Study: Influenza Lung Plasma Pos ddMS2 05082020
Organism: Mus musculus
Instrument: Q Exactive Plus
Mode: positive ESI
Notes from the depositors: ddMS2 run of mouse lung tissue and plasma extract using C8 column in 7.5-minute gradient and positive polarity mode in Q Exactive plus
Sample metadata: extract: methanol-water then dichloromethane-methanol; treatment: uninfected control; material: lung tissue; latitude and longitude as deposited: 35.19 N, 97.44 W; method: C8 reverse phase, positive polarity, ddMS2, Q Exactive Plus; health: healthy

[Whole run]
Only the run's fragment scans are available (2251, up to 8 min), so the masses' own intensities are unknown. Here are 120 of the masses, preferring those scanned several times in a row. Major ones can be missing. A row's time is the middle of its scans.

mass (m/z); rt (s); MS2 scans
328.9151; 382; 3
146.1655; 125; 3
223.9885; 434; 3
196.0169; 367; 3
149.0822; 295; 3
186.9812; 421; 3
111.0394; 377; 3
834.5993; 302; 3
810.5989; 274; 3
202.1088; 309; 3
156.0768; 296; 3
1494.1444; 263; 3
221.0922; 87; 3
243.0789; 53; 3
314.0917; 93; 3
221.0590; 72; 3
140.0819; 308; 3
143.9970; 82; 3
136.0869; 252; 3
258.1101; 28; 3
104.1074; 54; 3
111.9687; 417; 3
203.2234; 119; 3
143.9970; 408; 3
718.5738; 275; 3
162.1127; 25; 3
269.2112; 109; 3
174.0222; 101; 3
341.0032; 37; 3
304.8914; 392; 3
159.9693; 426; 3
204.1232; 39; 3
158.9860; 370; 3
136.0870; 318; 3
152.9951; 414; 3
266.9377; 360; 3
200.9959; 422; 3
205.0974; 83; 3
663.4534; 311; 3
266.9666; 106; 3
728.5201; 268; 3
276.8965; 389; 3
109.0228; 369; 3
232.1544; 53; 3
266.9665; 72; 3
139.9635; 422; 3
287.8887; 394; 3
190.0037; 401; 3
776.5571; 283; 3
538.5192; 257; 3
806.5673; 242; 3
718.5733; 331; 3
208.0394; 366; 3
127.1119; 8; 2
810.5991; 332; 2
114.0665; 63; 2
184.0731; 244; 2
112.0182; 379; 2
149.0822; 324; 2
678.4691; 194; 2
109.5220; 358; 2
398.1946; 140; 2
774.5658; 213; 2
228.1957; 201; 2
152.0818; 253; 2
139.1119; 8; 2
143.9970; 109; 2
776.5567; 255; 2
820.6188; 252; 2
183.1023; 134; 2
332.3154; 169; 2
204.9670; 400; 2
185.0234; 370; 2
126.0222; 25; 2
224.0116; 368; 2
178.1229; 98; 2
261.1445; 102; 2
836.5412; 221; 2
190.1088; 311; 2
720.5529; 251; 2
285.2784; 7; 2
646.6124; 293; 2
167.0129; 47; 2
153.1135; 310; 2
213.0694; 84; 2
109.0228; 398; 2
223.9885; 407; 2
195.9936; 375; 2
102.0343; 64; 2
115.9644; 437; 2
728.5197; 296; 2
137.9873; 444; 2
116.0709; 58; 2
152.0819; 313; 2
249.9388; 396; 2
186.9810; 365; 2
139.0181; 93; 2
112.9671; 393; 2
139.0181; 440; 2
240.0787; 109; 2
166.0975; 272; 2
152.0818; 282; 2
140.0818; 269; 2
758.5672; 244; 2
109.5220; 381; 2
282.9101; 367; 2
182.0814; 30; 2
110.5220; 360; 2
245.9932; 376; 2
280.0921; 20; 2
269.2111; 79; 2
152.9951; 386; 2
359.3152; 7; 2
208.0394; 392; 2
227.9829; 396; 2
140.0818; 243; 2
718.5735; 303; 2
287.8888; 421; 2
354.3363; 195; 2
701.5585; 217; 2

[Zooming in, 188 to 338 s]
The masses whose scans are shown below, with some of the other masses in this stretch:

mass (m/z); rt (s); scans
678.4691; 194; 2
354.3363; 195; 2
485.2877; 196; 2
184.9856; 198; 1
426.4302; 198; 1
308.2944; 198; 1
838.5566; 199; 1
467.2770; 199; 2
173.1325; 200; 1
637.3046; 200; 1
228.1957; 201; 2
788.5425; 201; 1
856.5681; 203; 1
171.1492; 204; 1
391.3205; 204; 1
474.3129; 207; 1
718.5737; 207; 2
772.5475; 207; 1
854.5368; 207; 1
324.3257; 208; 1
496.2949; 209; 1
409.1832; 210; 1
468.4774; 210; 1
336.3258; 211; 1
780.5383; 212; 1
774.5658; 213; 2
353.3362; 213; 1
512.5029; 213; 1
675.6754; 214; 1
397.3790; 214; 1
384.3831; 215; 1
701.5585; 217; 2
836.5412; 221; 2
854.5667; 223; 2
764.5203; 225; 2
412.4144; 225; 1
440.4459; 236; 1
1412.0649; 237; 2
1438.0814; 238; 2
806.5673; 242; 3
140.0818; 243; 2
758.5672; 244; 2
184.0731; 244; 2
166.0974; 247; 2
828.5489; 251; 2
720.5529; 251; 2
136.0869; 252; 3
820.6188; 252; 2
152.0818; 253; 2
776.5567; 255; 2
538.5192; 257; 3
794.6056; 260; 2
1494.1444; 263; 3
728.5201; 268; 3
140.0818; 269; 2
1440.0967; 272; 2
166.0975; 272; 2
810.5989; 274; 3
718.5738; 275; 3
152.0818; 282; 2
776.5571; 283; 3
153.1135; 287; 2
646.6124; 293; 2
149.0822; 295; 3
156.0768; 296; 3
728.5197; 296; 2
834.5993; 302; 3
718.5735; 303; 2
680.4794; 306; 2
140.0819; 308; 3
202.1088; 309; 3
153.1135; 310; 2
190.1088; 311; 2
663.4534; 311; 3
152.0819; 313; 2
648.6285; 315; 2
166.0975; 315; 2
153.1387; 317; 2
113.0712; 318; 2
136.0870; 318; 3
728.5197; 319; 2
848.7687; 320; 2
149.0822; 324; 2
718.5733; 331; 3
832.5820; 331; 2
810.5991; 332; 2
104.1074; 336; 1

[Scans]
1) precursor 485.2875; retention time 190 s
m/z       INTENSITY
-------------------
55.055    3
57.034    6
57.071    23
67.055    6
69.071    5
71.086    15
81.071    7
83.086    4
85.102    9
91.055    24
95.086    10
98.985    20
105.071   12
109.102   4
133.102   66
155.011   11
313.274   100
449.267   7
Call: A weak lead: LPG 16:0, C22H45O9P, [M+H]+. Confidence 0.57.
Peak assignments: 57.034 C3H5O+; 57.071 C4H9+; 67.055 C5H7+; 69.071 C5H9+; 71.086 C5H11+; 81.071 C6H9+; 83.086 C6H11+; 85.102 C6H13+; 91.055 C7H7+; 95.086 C7H11+; 98.985 H4O4P+; 105.071 C8H9+; 109.102 C8H13+; 133.102 C10H13+; 155.011 C3H8O5P+; 313.274 C19H37O3+; 449.267 C22H42O7P+ (2 H2O lost)

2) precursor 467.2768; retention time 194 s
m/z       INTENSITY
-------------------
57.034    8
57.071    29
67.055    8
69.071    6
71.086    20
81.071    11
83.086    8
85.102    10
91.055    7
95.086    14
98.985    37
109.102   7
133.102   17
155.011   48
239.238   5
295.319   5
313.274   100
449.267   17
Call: Comes out with scan 1, and the two masses fit one molecule, C22H45O9P, as [M+H]+ there and [M+H-H2O]+ here. That would make the ion C22H44O8P+.
Peak assignments: 57.034 C3H5O+; 57.071 C4H9+; 67.055 C5H7+; 69.071 C5H9+; 71.086 C5H11+; 81.071 C6H9+; 83.086 C6H11+; 85.102 C6H13+; 91.055 C7H7+; 95.086 C7H11+; 98.985 H4O4P+; 109.102 C8H13+; 133.102 C10H13+; 155.011 C3H8O5P+; 239.238 C16H31O+; 449.267 C22H42O7P+ (H2O lost)

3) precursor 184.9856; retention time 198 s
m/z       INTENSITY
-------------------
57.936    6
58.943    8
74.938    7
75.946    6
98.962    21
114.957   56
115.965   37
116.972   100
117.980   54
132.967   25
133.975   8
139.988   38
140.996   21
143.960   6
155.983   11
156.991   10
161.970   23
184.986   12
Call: Likely inorganic or metal-containing ion. Confidence 0.80.

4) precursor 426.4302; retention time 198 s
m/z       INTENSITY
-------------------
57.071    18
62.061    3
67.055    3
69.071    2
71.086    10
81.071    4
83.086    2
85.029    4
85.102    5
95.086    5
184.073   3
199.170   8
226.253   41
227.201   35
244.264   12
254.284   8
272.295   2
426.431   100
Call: Composition C27H56NO2+; not identified further. Confidence 0.99. Likely class: Fatty Acyls.
Peak assignments: 57.071 C4H9+; 62.061 C2H8NO+; 67.055 C5H7+; 69.071 C5H9+; 71.086 C5H11+; 81.071 C6H9+; 83.086 C6H11+; 85.029 C4H5O2+; 85.102 C6H13+; 95.086 C7H11+; 199.170 C12H23O2+; 226.253 C15H32N+; 227.201 C14H27O2+; 272.295 C17H38NO+; 426.431 C27H56NO2+ (precursor)

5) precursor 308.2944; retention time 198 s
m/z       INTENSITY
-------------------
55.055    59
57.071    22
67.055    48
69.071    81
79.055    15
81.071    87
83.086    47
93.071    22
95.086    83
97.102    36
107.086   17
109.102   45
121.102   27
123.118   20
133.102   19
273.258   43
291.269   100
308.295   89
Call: Composition C20H38NO+; not identified further. Confidence 1.00.
Peak assignments: 55.055 C4H7+; 57.071 C4H9+; 67.055 C5H7+; 69.071 C5H9+; 79.055 C6H7+; 81.071 C6H9+; 83.086 C6H11+; 93.071 C7H9+; 95.086 C7H11+; 97.102 C7H13+; 107.086 C8H11+; 109.102 C8H13+; 121.102 C9H13+; 123.118 C9H15+; 133.102 C10H13+; 273.258 C20H33+ (H2O + NH3 lost); 308.295 C20H38NO+ (precursor)

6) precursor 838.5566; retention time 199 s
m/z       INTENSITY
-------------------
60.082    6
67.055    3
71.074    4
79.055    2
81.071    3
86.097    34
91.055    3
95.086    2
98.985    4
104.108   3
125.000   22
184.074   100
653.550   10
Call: Small ions: 86.097 C5H12N+, 60.082 C3H10N+.

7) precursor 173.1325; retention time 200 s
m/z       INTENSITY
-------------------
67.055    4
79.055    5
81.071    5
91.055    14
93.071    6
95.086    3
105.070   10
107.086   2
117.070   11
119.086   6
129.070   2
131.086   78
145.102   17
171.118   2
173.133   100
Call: Composition C13H17+; not identified further. Confidence 0.99.
Peak assignments: 67.055 C5H7+; 79.055 C6H7+ (C7H10 lost); 81.071 C6H9+ (C7H8 lost); 91.055 C7H7+ (C6H10 lost); 93.071 C7H9+ (C6H8 lost); 105.070 C8H9+ (C5H8 lost); 117.070 C9H9+ (C4H8 lost); 119.086 C9H11+ (C4H6 lost); 131.086 C10H11+ (C3H6 lost); 145.102 C11H13+ (C2H4 lost); 173.133 C13H17+ (precursor)

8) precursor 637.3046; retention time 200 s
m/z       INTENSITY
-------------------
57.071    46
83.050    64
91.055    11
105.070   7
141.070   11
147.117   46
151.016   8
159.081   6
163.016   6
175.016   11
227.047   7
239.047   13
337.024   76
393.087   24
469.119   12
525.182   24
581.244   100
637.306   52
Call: Best ion formula, uncertain: C33H51O8P2+. Confidence 0.66.
Structure candidates for C33H50O8P2 [M+H]+, most likely first: CC(C)(C)c1ccc(OP2(=O)OCC3(CO2)COP(=O)(Oc2ccc(C(C)(C)C)cc2C(C)(C)C)OC3)c(C(C)(C)C)c1 (49%); something else (51%)
Peak assignments: 57.071 C4H9+; 83.050 C5H7O+; 91.055 C7H7+; 105.070 C8H9+; 141.070 C11H9+; 147.117 C11H15+; 151.016 C4H8O4P+; 159.081 C11H11O+; 163.016 C5H8O4P+; 175.016 C6H8O4P+; 227.047 C10H12O4P+; 337.024 C11H15O8P2+; 469.119 C21H27O8P2+; 525.182 C25H35O8P2+; 581.244 C29H43O8P2+ (C4H8 lost); 637.306 C33H51O8P2+ (precursor)

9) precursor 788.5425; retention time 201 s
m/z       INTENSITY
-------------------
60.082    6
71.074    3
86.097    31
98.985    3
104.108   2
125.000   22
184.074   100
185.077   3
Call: Likely the lipid PS 36:2 (C42H78NO10P, [M+H]+). Confidence 0.84.
Peak assignments: 60.082 C3H10N+; 86.097 C5H12N+; 125.000 C2H6O4P+; 184.074 C5H15NO4P+

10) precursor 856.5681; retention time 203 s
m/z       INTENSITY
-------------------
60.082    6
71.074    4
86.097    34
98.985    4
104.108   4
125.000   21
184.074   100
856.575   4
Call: Small ions: 86.097 C5H12N+, 60.082 C3H10N+.

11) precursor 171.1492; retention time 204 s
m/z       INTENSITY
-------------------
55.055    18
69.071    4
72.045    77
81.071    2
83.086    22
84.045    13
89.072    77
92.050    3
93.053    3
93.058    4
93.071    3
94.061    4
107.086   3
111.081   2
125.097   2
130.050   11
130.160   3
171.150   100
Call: [M+H]+ of C9H18N2O; best candidate, uncertain: 3-Cyclohexyl-1,1-dimethylurea, CN(C)C(=O)NC1CCCCC1. Confidence 0.54.
Structure candidates for C9H18N2O [M+H]+, most likely first: 3-Cyclohexyl-1,1-dimethylurea, CN(C)C(=O)NC1CCCCC1 (54%); something else (46%)
Peak assignments: 55.055 C4H7+; 69.071 C5H9+; 72.045 C3H6NO+ (C6H13N lost); 83.086 C6H11+ (C3H8N2O lost); 84.045 C4H6NO+ (C5H13N lost); 89.072 C3H9N2O+ (C6H10 lost); 171.150 C9H19N2O+ (precursor)

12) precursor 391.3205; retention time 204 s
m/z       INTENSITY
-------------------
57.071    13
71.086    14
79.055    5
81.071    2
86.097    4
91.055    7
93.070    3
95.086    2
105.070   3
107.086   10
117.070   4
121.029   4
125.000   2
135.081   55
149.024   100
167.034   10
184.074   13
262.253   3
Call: Composition C25H43O3+; not identified further.

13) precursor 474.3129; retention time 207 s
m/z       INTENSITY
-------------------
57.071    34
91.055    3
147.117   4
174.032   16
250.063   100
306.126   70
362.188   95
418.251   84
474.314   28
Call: Best ion formula, uncertain: C28H45NO3P+. Confidence 0.72. Likely class: Benzene and substituted derivatives.
Structure candidates for C28H44NO3P [M+H]+, most likely first: CC(C)(C)c1ccc(OP(N)(=O)Oc2ccc(C(C)(C)C)cc2C(C)(C)C)c(C(C)(C)C)c1 (in silico) (18%); something else (82%)
Peak assignments: 57.071 C4H9+; 174.032 C6H9NO3P+; 250.063 C12H13NO3P+; 306.126 C16H21NO3P+; 362.188 C20H29NO3P+; 418.251 C24H37NO3P+ (C4H8 lost); 474.314 C28H45NO3P+ (precursor)

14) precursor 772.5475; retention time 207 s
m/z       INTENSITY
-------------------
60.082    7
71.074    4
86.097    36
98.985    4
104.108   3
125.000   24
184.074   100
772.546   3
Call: Likely the lipid PC 34:3;O (C42H78NO9P, [M+H]+). Confidence 0.87.
Peak assignments: 60.082 C3H10N+; 86.097 C5H12N+; 125.000 C2H6O4P+; 184.074 C5H15NO4P+; 772.546 C42H79NO9P+ (precursor)

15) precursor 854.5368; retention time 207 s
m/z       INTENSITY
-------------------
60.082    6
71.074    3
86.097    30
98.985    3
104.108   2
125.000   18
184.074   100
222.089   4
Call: Small ions: 86.097 C5H12N+, 60.082 C3H10N+.

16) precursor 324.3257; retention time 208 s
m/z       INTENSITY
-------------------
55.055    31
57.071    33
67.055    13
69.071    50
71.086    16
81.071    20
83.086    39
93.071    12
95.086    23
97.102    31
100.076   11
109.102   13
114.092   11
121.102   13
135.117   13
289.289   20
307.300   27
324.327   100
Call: Composition C21H42NO+; not identified further. Confidence 1.00. Likely class: Fatty Acyls.
Peak assignments: 55.055 C4H7+; 57.071 C4H9+; 67.055 C5H7+; 69.071 C5H9+; 71.086 C5H11+; 81.071 C6H9+; 83.086 C6H11+; 93.071 C7H9+; 95.086 C7H11+; 97.102 C7H13+; 100.076 C5H10NO+; 109.102 C8H13+; 114.092 C6H12NO+; 121.102 C9H13+; 135.117 C10H15+; 289.289 C21H37+ (H2O + NH3 lost); 324.327 C21H42NO+ (precursor)

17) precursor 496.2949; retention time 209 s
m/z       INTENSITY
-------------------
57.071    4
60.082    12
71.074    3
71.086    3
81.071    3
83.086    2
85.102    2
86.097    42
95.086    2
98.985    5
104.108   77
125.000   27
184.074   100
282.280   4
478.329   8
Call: Best ion formula, uncertain: C28H44NNaO3P+. This ion alone may not settle the call.

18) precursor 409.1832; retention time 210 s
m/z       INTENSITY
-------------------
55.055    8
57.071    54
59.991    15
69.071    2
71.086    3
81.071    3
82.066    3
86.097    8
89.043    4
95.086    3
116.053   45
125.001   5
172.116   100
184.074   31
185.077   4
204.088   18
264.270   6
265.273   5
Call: Small ions: 86.097 C5H12N+, 57.071 C4H9+, 55.055 C4H7+.

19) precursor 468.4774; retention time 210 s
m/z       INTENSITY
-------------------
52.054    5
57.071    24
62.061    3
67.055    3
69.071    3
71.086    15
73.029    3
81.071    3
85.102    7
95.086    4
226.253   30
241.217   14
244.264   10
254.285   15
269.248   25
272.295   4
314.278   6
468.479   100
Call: Candidate ion formulas, none certain: C30H62NO2+, score 0.87. The first would be C30H61NO2 as [M+H]+. Under C30H62NO2+: fragments: 269.248 C17H33O2+, 254.285 C17H36N+, 244.264 C15H34NO+, 241.217 C15H29O2+, 226.253 C15H32N+, 95.086 C7H11+, 85.102 C6H13+, 81.071 C6H9+, 73.029 C3H5O2+, 71.086 C5H11+, 69.071 C5H9+, 67.055 C5H7+, 62.061 C2H8NO+, 57.071 C4H9+.

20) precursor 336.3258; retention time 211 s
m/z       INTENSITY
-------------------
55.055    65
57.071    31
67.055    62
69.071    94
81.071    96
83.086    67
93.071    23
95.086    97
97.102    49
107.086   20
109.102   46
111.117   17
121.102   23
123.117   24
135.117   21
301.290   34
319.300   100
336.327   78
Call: A weak lead: FA 22:2 amide, C22H41NO, [M+H]+. Confidence 0.61.
Peak assignments: 55.055 C4H7+; 57.071 C4H9+; 67.055 C5H7+; 69.071 C5H9+; 81.071 C6H9+; 83.086 C6H11+; 93.071 C7H9+; 95.086 C7H11+; 97.102 C7H13+; 107.086 C8H11+; 109.102 C8H13+; 111.117 C8H15+; 121.102 C9H13+; 123.117 C9H15+; 135.117 C10H15+; 301.290 C22H37+ (H2O + NH3 lost); 319.300 C22H39O+ (NH3 lost); 336.327 C22H42NO+ (precursor)

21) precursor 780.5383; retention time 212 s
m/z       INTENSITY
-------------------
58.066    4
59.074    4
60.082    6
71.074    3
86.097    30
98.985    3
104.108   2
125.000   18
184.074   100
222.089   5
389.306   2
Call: Small ions: 86.097 C5H12N+, 60.082 C3H10N+.

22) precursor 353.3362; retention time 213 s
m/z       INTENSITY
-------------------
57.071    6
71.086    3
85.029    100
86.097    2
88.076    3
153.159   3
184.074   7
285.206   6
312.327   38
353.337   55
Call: Small ions: 85.029 C4H5O2+, 57.071 C4H9+.

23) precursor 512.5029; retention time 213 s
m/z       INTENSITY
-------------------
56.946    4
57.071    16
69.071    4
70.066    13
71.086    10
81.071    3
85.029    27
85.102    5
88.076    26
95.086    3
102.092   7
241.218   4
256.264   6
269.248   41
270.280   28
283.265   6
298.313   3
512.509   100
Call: Best ion formula, uncertain: C32H66NO3+. Confidence 0.88.
Peak assignments: 57.071 C4H9+; 69.071 C5H9+; 70.066 C4H8N+; 71.086 C5H11+; 81.071 C6H9+; 85.029 C4H5O2+; 85.102 C6H13+; 88.076 C4H10NO+; 95.086 C7H11+; 102.092 C5H12NO+; 241.218 C15H29O2+; 269.248 C17H33O2+; 270.280 C17H36NO+; 283.265 C18H35O2+; 298.313 C19H40NO+; 512.509 C32H66NO3+ (precursor)

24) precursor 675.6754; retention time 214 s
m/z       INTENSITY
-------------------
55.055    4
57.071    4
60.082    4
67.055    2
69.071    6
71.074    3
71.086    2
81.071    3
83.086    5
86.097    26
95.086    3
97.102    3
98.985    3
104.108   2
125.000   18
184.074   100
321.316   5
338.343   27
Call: Small ions: 86.097 C5H12N+, 69.071 C5H9+.

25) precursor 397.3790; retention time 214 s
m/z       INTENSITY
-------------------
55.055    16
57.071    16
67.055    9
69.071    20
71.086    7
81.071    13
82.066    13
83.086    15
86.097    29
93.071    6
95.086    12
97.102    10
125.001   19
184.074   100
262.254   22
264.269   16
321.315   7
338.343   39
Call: Small ions: 97.102 C7H13+, 95.086 C7H11+, 93.071 C7H9+, 86.097 C5H12N+, 83.086 C6H11+, 82.066 C5H8N+, 81.071 C6H9+, 71.086 C5H11+, 69.071 C5H9+, 67.055 C5H7+, 57.071 C4H9+, 55.055 C4H7+.

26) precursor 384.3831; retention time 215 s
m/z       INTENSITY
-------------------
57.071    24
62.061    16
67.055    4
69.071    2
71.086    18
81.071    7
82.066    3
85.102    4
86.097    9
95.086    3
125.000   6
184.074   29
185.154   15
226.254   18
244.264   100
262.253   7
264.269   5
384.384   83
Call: Ion C24H50NO2+, likely [M+H]+ of C24H49NO2; structure open. Confidence 0.95. Likely class: Fatty Acyls.
Peak assignments: 57.071 C4H9+; 62.061 C2H8NO+; 67.055 C5H7+; 71.086 C5H11+; 81.071 C6H9+; 85.102 C6H13+; 86.097 C5H12N+; 185.154 C11H21O2+; 226.254 C15H32N+; 244.264 C15H34NO+; 384.384 C24H50NO2+ (precursor)

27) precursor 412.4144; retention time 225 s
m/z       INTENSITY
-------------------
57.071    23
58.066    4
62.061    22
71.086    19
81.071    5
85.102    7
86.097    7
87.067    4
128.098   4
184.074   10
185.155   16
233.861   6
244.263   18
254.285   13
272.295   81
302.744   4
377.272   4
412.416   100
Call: Best ion formula, uncertain: C26H54NO2+. Confidence 0.81.
Peak assignments: 57.071 C4H9+; 58.066 C3H8N+; 62.061 C2H8NO+; 71.086 C5H11+; 81.071 C6H9+; 85.102 C6H13+; 86.097 C5H12N+; 185.155 C11H21O2+; 254.285 C17H36N+; 272.295 C17H38NO+; 412.416 C26H54NO2+ (precursor)

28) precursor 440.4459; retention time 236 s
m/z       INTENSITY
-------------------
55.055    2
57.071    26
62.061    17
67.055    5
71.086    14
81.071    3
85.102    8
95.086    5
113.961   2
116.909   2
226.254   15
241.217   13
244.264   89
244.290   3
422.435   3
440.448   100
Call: Ion C28H58NO2+, likely [M+H]+ of C28H57NO2; structure open. Confidence 0.87. Likely class: Fatty Acyls.
Peak assignments: 57.071 C4H9+; 62.061 C2H8NO+; 67.055 C5H7+; 71.086 C5H11+; 85.102 C6H13+; 95.086 C7H11+; 226.254 C15H32N+; 241.217 C15H29O2+; 244.264 C15H34NO+; 440.448 C28H58NO2+ (precursor)

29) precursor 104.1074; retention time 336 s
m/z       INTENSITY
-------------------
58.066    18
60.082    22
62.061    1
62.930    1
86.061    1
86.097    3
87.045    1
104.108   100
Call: C5H14NO, seen as [M]+; assigned to Choline, C[N+](C)(C)CCO. Confidence 0.97. Likely class: Organonitrogen compounds.
Structure candidates for C5H14NO [M]+, most likely first: Choline, C[N+](C)(C)CCO (97%); something else (3%)
Peak assignments: 58.066 C3H8N+ dimethyliminium; 60.082 C3H10N+ protonated trimethylamine; 86.097 C5H12N+ (H2O lost); 104.108 C5H14NO+ (precursor)

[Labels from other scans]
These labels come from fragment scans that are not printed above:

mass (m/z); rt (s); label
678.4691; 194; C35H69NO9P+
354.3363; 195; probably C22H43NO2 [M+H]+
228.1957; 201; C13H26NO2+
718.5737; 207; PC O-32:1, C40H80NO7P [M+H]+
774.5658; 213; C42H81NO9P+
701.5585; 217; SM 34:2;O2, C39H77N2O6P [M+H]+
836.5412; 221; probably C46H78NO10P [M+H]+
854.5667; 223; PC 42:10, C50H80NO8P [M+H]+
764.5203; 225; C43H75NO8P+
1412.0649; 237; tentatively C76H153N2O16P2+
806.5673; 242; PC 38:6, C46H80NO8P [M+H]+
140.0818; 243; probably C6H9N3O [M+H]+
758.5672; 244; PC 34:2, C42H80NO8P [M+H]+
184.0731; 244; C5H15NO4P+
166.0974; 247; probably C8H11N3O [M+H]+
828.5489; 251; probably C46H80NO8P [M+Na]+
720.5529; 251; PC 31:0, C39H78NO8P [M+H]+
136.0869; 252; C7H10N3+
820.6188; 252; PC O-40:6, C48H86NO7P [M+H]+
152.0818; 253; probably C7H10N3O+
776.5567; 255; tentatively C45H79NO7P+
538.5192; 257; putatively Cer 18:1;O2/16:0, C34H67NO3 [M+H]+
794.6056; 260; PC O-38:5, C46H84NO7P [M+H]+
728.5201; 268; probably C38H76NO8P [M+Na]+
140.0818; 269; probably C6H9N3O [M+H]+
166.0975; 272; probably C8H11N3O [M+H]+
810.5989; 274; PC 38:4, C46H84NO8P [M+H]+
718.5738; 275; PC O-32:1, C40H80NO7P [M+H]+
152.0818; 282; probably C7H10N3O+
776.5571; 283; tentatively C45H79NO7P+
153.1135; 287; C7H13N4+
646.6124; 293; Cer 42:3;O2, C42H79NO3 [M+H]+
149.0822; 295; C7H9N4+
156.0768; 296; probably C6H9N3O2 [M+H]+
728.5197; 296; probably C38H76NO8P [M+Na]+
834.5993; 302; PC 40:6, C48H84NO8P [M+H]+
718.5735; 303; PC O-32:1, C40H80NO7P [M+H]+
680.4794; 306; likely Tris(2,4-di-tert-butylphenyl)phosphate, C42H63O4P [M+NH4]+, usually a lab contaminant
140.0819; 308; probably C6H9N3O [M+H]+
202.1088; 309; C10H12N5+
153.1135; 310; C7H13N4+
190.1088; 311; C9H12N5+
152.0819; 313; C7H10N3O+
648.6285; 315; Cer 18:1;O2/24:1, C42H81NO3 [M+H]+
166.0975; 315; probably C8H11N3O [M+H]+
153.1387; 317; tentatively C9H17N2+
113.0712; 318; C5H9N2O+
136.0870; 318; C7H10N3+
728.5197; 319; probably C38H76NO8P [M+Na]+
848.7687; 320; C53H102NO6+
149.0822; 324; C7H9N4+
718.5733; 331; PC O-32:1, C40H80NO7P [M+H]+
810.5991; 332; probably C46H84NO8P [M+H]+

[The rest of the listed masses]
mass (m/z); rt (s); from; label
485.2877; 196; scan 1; tentatively LPG 16:0, C22H45O9P [M+H]+
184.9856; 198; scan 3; probably an inorganic or metal-containing ion
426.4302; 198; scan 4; C27H56NO2+
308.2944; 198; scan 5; C20H38NO+
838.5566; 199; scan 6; unassigned
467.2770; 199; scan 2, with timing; probably [M+H-H2O]+ of the molecule that gives 485.2877 (tentatively LPG 16:0)
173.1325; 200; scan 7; C13H17+
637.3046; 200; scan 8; tentatively C33H51O8P2+
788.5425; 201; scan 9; likely PS 36:2, C42H78NO10P [M+H]+
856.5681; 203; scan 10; unassigned
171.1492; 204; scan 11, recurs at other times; tentatively 3-Cyclohexyl-1,1-dimethylurea, C9H18N2O [M+H]+ (perhaps background, or a peak's tail)
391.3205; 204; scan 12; probably C25H43O3+
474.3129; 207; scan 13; tentatively C28H45NO3P+
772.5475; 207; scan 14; likely PC 34:3;O, C42H78NO9P [M+H]+
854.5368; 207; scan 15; unassigned
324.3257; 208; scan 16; C21H42NO+
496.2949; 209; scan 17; tentatively C28H44NNaO3P+
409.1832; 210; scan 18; unassigned
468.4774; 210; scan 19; unassigned
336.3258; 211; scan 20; tentatively FA 22:2 amide, C22H41NO [M+H]+, usually a lab contaminant
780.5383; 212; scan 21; unassigned
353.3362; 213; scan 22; unassigned
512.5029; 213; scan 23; tentatively C32H66NO3+
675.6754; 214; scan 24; unassigned
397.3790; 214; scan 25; unassigned
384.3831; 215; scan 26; probably C24H49NO2 [M+H]+
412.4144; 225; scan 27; tentatively C26H54NO2+
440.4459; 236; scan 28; probably C28H57NO2 [M+H]+
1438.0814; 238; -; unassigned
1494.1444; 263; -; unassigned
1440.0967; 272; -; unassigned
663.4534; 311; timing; probably [M+H]+ of the molecule that gives 680.4794 (likely Tris(2,4-di-tert-butylphenyl)phosphate), usually a lab contaminant
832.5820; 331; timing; probably [M+Na]+ of the molecule that gives 810.5991 (C46H84NO8P)
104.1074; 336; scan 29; Choline, C5H14NO [M]+

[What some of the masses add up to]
- At 196 s, 2 masses probably come from one molecule, tentatively LPG 16:0 (C22H45O9P): 485.2877 [M+H]+ and 467.2770 [M+H-H2O]+.
- At 306 s, 2 masses probably come from one molecule, likely Tris(2,4-di-tert-butylphenyl)phosphate (C42H63O4P), usually a lab contaminant: 680.4794 [M+NH4]+ and 663.4534 [M+H]+.
- At 332 s, 2 masses probably come from one molecule, C46H84NO8P: 810.5991 [M+H]+ and 832.5820 [M+Na]+.